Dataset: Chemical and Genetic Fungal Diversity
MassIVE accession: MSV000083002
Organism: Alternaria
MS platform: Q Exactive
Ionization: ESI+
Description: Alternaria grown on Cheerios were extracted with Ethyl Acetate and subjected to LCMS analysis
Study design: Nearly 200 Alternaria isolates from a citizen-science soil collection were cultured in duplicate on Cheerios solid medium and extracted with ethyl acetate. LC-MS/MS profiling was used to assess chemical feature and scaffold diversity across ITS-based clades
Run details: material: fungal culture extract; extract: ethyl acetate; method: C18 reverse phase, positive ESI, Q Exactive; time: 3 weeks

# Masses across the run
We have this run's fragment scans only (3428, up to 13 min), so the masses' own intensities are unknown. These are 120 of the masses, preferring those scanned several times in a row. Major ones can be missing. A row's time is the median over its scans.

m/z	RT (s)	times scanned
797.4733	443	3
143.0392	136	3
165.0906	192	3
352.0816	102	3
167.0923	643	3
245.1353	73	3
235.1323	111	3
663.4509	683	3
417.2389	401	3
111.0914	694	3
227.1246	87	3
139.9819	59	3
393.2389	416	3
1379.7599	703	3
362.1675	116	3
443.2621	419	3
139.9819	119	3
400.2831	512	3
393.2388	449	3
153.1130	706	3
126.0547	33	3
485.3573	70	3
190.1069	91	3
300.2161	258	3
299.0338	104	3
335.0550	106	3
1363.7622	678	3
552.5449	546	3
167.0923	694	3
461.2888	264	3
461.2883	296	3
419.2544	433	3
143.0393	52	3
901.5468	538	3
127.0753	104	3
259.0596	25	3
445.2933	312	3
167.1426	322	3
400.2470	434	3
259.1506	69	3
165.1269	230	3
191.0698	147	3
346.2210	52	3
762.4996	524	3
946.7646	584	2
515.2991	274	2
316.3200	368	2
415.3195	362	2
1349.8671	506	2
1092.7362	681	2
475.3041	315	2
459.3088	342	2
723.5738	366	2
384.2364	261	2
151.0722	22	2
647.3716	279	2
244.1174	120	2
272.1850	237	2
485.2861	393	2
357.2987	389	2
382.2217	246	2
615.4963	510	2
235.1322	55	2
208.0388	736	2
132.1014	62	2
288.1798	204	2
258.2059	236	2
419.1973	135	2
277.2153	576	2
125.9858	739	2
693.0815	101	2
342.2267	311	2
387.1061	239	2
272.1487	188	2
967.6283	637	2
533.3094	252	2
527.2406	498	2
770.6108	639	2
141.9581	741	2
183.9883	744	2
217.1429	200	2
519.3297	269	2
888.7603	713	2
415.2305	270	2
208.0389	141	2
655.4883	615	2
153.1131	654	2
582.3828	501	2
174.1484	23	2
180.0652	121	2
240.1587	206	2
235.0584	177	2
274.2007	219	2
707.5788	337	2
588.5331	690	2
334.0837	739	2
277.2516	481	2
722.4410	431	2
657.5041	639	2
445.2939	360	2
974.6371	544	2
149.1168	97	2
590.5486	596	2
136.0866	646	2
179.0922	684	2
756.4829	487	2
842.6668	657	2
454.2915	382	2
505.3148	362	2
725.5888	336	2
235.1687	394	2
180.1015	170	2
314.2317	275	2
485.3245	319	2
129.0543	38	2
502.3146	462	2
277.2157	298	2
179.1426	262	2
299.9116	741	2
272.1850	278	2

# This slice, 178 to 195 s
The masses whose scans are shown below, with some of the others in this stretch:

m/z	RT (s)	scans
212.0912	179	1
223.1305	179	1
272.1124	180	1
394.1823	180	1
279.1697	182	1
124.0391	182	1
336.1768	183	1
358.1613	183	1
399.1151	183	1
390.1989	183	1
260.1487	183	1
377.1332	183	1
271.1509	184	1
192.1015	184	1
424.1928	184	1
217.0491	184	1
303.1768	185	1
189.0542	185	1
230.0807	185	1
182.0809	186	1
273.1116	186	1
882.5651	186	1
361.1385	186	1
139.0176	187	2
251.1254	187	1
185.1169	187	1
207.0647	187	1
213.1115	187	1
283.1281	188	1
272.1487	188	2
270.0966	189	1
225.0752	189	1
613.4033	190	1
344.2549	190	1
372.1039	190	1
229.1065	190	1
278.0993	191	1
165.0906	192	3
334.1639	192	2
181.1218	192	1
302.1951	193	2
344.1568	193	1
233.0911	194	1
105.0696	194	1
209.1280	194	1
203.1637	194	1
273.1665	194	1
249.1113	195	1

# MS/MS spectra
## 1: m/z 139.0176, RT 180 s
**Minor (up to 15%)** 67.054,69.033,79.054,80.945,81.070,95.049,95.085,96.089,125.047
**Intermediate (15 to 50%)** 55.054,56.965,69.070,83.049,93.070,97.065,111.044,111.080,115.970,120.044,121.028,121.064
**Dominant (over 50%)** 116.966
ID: By mass alone: 55.054 C4H7+. No confident formula. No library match.

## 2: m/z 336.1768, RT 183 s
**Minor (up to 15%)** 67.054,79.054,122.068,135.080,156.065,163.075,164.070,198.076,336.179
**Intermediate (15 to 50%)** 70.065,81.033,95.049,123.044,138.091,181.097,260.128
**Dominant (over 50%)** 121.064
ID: By mass alone: 156.065 C7H10NO3+, 138.091 C8H12NO+, 123.044 C7H7O2+, 121.064 C8H9O+, 95.049 C6H7O+, 81.033 C5H5O+, 70.065 C4H8N+, 67.054 C5H7+. Possible markers: 70.065 (proline immonium). No confident formula. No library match.

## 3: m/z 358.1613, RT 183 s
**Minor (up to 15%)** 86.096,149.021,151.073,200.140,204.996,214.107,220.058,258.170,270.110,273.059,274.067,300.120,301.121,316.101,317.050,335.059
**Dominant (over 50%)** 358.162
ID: Ion C18H25NNaO5+, likely [M+Na]+ of C18H25NO5; structure open. Confidence 0.93.
Peaks:
- 358.162 C18H25NNaO5+ precursor
- 300.120 C15H19NNaO4+ loss of C3H6O
- 270.110 C14H17NNaO3+ loss of C4H8O2
- 220.058 C9H11NNaO4+ loss of C9H14O
- 214.107 C10H16NO4+ loss of C8H9NaO
- 200.140 C12H19NNa+ loss of C6H6O5
- 151.073 C7H12NaO2+
- 149.021 C6H6NaO3+
- 86.096 C5H12N+

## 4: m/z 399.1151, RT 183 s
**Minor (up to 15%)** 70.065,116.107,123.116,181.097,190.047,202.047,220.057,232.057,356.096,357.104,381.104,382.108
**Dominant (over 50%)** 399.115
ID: Formula only (level 4): C18H20N2O7, [M+Na]+.
Peaks:
- 399.115 C18H20N2NaO7+ precursor
- 381.104 C18H18N2NaO6+ loss of H2O
- 357.104 C16H18N2NaO6+ loss of C2H2O
- 356.096 C16H17N2NaO6+•
- 232.057 C10H11NNaO4+ loss of C8H9NO3
- 220.057 C9H11NNaO4+ loss of C9H9NO3
- 202.047 C9H9NNaO3+ loss of C9H11NO4
- 190.047 C8H9NNaO3+
- 181.097 C9H13N2O2+
- 116.107 C6H14NO+
- 70.065 C4H8N+

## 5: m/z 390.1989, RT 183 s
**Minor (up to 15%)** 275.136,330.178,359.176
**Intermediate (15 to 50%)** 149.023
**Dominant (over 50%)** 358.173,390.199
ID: Best ion formula, uncertain: C18H29N3NaO5+. Confidence 0.62.
Peaks:
- 390.199 C18H29N3NaO5+ precursor
- 358.173 C17H25N3NaO4+ loss of CH4O
- 330.178 C16H25N3NaO3+ loss of C2H4O2
- 275.136 C13H20N2NaO3+ loss of C5H9NO2
- 149.023 C8H5O3+

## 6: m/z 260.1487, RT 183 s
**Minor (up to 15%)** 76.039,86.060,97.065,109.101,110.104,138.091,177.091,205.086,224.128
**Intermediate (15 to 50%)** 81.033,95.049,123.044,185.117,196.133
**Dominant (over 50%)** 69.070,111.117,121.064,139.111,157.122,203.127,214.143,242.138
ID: Ion C12H22NO5+, likely [M+H]+ of C12H21NO5; structure open. Confidence 0.99. Class: Carboxylic acids and derivatives.
Peaks:
- 242.138 C12H20NO4+ loss of H2O
- 224.128 C12H18NO3+ loss of 2 H2O
- 214.143 C11H20NO3+ loss of CH2O2
- 203.127 C10H19O4+ loss of C2H3NO
- 196.133 C11H18NO2+ loss of CH2O2 + H2O
- 185.117 C10H17O3+ loss of C2H5NO2
- 177.091 C11H13O2+
- 157.122 C9H17O2+ loss of C3H5NO3
- 139.111 C9H15O+ loss of C3H7NO4
- 138.091 C8H12NO+ loss of C4H10O4
- 123.044 C7H7O2+
- 121.064 C8H9O+
- 111.117 C8H15+ loss of C4H7NO5
- 109.101 C8H13+ loss of C4H9NO5
- 97.065 C6H9O+ loss of C6H13NO4
- 95.049 C6H7O+ loss of C6H15NO4
- 86.060 C4H8NO+ loss of C8H14O4
- 81.033 C5H5O+ loss of C7H17NO4
- 76.039 C2H6NO2+ loss of C10H16O3
- 69.070 C5H9+ loss of C7H13NO5

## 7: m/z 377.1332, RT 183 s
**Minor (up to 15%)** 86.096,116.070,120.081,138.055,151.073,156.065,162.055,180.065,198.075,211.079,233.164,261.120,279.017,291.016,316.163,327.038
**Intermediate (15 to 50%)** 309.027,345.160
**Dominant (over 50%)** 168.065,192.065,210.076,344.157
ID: Comes out with scan 4, and together they fit one molecule, C18H20N2O7, as [M+Na]+ there and [M+H]+ here. From this scan alone: By mass alone: 168.065 C8H10NO3+, 156.065 C7H10NO3+, 138.055 C7H8NO2+, 120.081 C8H10N+, 116.070 C5H10NO2+. No confident formula. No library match.

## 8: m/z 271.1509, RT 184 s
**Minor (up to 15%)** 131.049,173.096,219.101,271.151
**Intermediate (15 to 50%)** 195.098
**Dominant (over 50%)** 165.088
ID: Best ion formula, uncertain: C10H19N6O3+. This ion alone may not settle the call. Confidence 0.87.
Peaks:
- 271.151 C10H19N6O3+ precursor
- 195.098 C7H11N6O+ loss of C3H8O2
- 165.088 C6H9N6+ loss of C4H10O3

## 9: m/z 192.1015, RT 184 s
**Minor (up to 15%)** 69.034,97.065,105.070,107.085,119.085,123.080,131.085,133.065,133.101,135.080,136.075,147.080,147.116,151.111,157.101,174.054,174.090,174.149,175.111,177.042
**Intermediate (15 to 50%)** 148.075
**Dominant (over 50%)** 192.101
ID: Best ion formula, uncertain: C11H14NO2+. Confidence 0.78.
Peaks:
- 192.101 C11H14NO2+ precursor
- 148.075 C9H10NO+ loss of C2H4O
- 147.080 C10H11O+ loss of CH3NO
- 136.075 C8H10NO+ loss of C3H4O
- 135.080 C9H11O+ loss of C2H3NO
- 133.101 C10H13+ loss of CHNO2
- 133.065 C9H9O+ loss of C2H5NO
- 131.085 C10H11+ loss of CH3NO2
- 123.080 C8H11O+ loss of C3H3NO
- 119.085 C9H11+ loss of C2H3NO2
- 107.085 C8H11+ loss of C3H3NO2
- 105.070 C8H9+ loss of C3H5NO2
- 97.065 C6H9O+ loss of C5H5NO
- 69.034 C4H5O+ loss of C7H9NO

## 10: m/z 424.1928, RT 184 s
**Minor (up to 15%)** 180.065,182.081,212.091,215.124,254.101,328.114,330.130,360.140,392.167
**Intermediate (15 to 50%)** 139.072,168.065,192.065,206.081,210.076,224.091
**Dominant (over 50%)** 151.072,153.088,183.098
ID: Neutral losses: CH4O to 392.167. By mass alone: 168.065 C8H10NO3+. Ranked ion formulas (unconfirmed): C19H31NNaO8+, score 0.13. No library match.

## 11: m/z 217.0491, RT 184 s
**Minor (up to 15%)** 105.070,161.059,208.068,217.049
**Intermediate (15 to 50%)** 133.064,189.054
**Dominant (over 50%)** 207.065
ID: Composition C12H9O4+; not identified further. Much of the strong signal is not assigned to this ion.

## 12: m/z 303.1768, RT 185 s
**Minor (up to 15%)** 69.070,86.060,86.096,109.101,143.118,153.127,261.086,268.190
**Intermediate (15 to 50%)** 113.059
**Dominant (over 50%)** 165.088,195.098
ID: Composition C11H23N6O4+; not identified further. Confidence 0.90.
Peaks:
- 165.088 C6H9N6+
- 143.118 C7H15N2O+ loss of C4H8N4O3
- 113.059 C6H9O2+ loss of C5H14N6O2
- 86.096 C5H12N+
- 86.060 C4H8NO+
- 69.070 C5H9+

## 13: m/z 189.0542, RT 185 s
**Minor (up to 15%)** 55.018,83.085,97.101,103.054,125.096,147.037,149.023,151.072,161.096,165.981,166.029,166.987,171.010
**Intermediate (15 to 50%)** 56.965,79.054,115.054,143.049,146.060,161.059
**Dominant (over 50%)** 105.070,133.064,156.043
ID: Composition C11H9O3+; not identified further. Confidence 1.00.
Peaks:
- 161.059 C10H9O2+ loss of CO
- 149.023 C8H5O3+ loss of C3H4
- 143.049 C10H7O+ loss of CH2O2
- 133.064 C9H9O+ loss of C2O2
- 115.054 C9H7+ loss of C2H2O3
- 105.070 C8H9+ loss of C3O3
- 103.054 C8H7+ loss of C3H2O3
- 55.018 C3H3O+ loss of C8H6O2

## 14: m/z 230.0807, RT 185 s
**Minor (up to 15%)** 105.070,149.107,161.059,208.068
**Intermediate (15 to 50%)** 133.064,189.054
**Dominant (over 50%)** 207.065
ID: Composition C13H12NO3+; not identified further. This ion alone may not settle the call. Much of the strong signal is not assigned to this ion.

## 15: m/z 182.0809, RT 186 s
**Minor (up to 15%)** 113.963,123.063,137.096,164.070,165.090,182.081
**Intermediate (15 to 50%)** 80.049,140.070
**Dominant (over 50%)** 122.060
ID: Ion C9H12NO3+, likely [M+H]+ of C9H11NO3; structure open. Confidence 0.99.
Peaks:
- 182.081 C9H12NO3+ precursor
- 164.070 C9H10NO2+ loss of H2O
- 140.070 C7H10NO2+ loss of C2H2O
- 122.060 C7H8NO+ loss of C2H4O2
- 80.049 C5H6N+ loss of C4H6O3

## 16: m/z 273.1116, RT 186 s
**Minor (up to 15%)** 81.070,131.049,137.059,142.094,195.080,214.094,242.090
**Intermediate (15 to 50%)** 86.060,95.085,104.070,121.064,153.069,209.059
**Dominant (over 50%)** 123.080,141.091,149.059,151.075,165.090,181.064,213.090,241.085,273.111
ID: Ion C16H17O4+, likely [M+H]+ of C16H16O4; structure open. Confidence 0.84.
Ranked candidates for C16H16O4 [M+H]+:
- 3,3'-dimethoxystilbene-4,4'-diol, COc1cc(C=Cc2ccc(O)c(OC)c2)ccc1O: 0.18
- COc1ccc(C=Cc2ccc(OC)c(O)c2)cc1O: 0.18
- COc1cc(C=Cc2cccc(OC)c2O)ccc1O: 0.10
- something else: 0.54
Peaks:
- 273.111 C16H17O4+ precursor
- 241.085 C15H13O3+ loss of CH4O
- 213.090 C14H13O2+ loss of C2H4O2
- 209.059 C14H9O2+
- 195.080 C14H11O+ loss of C2H6O3
- 181.064 C13H9O+ loss of C3H8O3
- 165.090 C10H13O2+ loss of C6H4O2
- 153.069 C12H9+ loss of C4H8O4
- 151.075 C9H11O2+ loss of C7H6O2
- 149.059 C9H9O2+ loss of C7H8O2
- 141.091 C8H13O2+ loss of C8H4O2
- 137.059 C8H9O2+ loss of C8H8O2
- 131.049 C9H7O+ loss of C7H10O3
- 123.080 C8H11O+ loss of C8H6O3
- 121.064 C8H9O+ loss of C8H8O3
- 95.085 C7H11+ loss of C9H6O4
- 81.070 C6H9+ loss of C10H8O4

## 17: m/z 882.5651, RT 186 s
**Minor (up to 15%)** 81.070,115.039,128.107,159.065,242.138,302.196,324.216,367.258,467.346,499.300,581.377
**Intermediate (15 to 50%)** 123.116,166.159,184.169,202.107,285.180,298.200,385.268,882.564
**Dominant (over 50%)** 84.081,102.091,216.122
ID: By mass alone: 166.159 C11H20N+, 159.065 C7H11O4+, 128.107 C7H14NO+, 102.091 C5H12NO+, 84.081 C5H10N+, 81.070 C6H9+. Possible markers: 84.081 (lysine or pipecolate immonium). No confident formula. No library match.

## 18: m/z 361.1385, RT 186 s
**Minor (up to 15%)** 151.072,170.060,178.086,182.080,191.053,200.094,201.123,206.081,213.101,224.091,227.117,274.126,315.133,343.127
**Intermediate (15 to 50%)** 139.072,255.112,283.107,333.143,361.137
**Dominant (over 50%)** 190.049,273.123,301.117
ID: Ion C18H21N2O6+, likely [M+H]+ of C18H20N2O6; structure open. Confidence 0.92.
Ranked candidates for C18H20N2O6 [M+H]+:
- CC1=C(CCC(=O)O)C(=Cc2[nH]c(C=O)c(C)c2CCC(=O)O)NC1=O (in silico): 0.09
- Cc1c(-c2[nH]c(C=O)c(CCC(=O)O)c2C)[nH]c(C=O)c1CCC(=O)O (in silico): 0.03
- Cc1c(C=O)[nH]c(-c2[nH]c(C=O)c(C)c2CCC(=O)O)c1CCC(=O)O (in silico): 0.03
- something else: 0.85
Peaks:
- 361.137 C18H21N2O6+ precursor
- 343.127 C18H19N2O5+ loss of H2O
- 333.143 C17H21N2O5+ loss of CO
- 315.133 C17H19N2O4+ loss of CH2O2
- 301.117 C16H17N2O4+ loss of C2H4O2
- 283.107 C16H15N2O3+ loss of C2H6O3
- 273.123 C15H17N2O3+ loss of C3H4O3
- 255.112 C15H15N2O2+ loss of C3H6O4
- 227.117 C14H15N2O+ loss of C4H6O5
- 224.091 C11H14NO4+ loss of C7H7NO2
- 213.101 C13H13N2O+ loss of C5H8O5
- 206.081 C11H12NO3+ loss of C7H9NO3
- 190.049 C10H8NO3+ loss of C8H13NO3
- 182.080 C9H12NO3+ loss of C9H9NO3
- 178.086 C10H12NO2+ loss of C8H9NO4
- 170.060 C11H8NO+ loss of C7H13NO5

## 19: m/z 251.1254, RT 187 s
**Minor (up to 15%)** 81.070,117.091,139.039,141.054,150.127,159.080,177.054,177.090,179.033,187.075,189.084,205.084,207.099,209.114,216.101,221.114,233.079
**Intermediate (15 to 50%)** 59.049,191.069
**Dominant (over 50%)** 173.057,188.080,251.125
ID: Neutral losses: C2H6O to 205.084. By mass alone: 141.054 C7H9O3+, 117.091 C6H13O2+, 81.070 C6H9+, 59.049 C3H7O+. No confident formula. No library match.

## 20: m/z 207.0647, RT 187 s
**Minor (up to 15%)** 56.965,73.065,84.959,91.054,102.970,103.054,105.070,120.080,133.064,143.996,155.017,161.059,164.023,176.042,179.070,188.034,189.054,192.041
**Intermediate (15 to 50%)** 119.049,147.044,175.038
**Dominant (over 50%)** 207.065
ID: Composition C11H11O4+; not identified further. Confidence 1.00. Class: Cinnamic acids and derivatives.
Peaks:
- 207.065 C11H11O4+ precursor
- 192.041 C10H8O4+•
- 189.054 C11H9O3+ loss of H2O
- 179.070 C10H11O3+ loss of CO
- 175.038 C10H7O3+ loss of CH4O
- 161.059 C10H9O2+ loss of CH2O2
- 147.044 C9H7O2+ loss of C2H4O2
- 133.064 C9H9O+ loss of C2H2O3
- 119.049 C8H7O+ loss of C3H4O3
- 105.070 C8H9+ loss of C3H2O4
- 103.054 C8H7+ loss of C3H4O4
- 91.054 C7H7+ loss of C4H4O4

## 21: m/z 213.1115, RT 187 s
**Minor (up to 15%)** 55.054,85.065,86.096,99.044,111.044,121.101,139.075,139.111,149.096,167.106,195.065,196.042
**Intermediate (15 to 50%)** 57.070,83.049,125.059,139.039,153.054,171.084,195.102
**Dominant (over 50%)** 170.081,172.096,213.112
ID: Neutral losses: H2O to 195.102, CH2O2 to 167.106, CH2O2 + H2O to 149.096, C2H2O3 to 139.111. By mass alone: 172.096 C8H14NO3+, 170.081 C8H12NO3+, 153.054 C8H9O3+, 149.096 C10H13O+, 139.111 C9H15O+, 139.039 C7H7O3+, 125.059 C7H9O2+, 111.044 C6H7O2+, 99.044 C5H7O2+, 85.065 C5H9O+, 83.049 C5H7O+, 57.070 C4H9+, 55.054 C4H7+. No confident formula. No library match.

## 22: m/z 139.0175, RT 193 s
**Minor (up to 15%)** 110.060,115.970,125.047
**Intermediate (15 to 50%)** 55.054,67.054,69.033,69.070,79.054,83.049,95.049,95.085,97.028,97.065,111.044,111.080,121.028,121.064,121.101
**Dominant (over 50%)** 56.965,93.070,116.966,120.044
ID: By mass alone: 55.054 C4H7+. No confident formula. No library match.

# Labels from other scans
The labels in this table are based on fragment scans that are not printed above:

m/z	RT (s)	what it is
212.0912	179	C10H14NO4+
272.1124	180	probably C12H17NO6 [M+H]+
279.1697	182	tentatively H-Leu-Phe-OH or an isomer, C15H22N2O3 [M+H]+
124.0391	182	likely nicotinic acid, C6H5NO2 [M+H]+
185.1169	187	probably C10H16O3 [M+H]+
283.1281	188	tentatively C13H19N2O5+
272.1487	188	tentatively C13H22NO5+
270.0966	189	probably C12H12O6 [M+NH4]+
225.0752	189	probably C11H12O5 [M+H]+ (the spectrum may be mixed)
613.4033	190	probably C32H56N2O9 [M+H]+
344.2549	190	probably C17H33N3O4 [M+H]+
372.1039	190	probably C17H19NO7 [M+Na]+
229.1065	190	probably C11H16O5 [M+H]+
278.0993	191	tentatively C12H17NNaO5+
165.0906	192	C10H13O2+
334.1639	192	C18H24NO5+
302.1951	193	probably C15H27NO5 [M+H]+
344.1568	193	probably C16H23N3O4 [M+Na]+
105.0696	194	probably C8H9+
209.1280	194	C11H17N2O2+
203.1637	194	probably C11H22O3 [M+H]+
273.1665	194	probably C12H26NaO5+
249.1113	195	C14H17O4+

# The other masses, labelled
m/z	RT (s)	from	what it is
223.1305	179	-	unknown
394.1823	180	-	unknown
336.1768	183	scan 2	unknown
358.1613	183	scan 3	probably C18H25NO5 [M+Na]+
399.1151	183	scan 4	probably C18H20N2O7 [M+Na]+
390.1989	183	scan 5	tentatively C18H29N3NaO5+
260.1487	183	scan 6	probably C12H21NO5 [M+H]+
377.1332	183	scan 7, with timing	probably [M+H]+ of the molecule that gives 399.1151 (C18H20N2O7)
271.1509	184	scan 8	tentatively C10H19N6O3+
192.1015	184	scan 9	tentatively C11H14NO2+
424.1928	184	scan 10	unknown
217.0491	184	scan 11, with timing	probably [M+H-2H2O]+ of the molecule that gives 270.0966 (C12H12O6)
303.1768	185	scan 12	C11H23N6O4+
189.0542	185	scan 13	C11H9O3+
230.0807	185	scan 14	probably C13H12NO3+ (the spectrum may be mixed)
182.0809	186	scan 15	probably C9H11NO3 [M+H]+
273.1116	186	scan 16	probably C16H16O4 [M+H]+
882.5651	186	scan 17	unknown
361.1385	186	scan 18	probably C18H20N2O6 [M+H]+
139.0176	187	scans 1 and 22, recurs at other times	unknown (perhaps background, or a peak's tail)
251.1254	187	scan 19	unknown
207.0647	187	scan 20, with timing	probably [M+H-H2O]+ of the molecule that gives 225.0752 (C11H12O5)
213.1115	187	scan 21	unknown
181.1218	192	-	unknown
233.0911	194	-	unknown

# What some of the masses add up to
- At 183 s, 2 masses probably come from one molecule, C18H20N2O7: 399.1151 [M+Na]+ and 377.1332 [M+H]+.
- At 189 s, 2 masses probably come from one molecule, C12H12O6: 270.0966 [M+NH4]+ and 217.0491 [M+H-2H2O]+.
- At 189 s, 2 masses probably come from one molecule, C11H12O5: 225.0752 [M+H]+ and 207.0647 [M+H-H2O]+.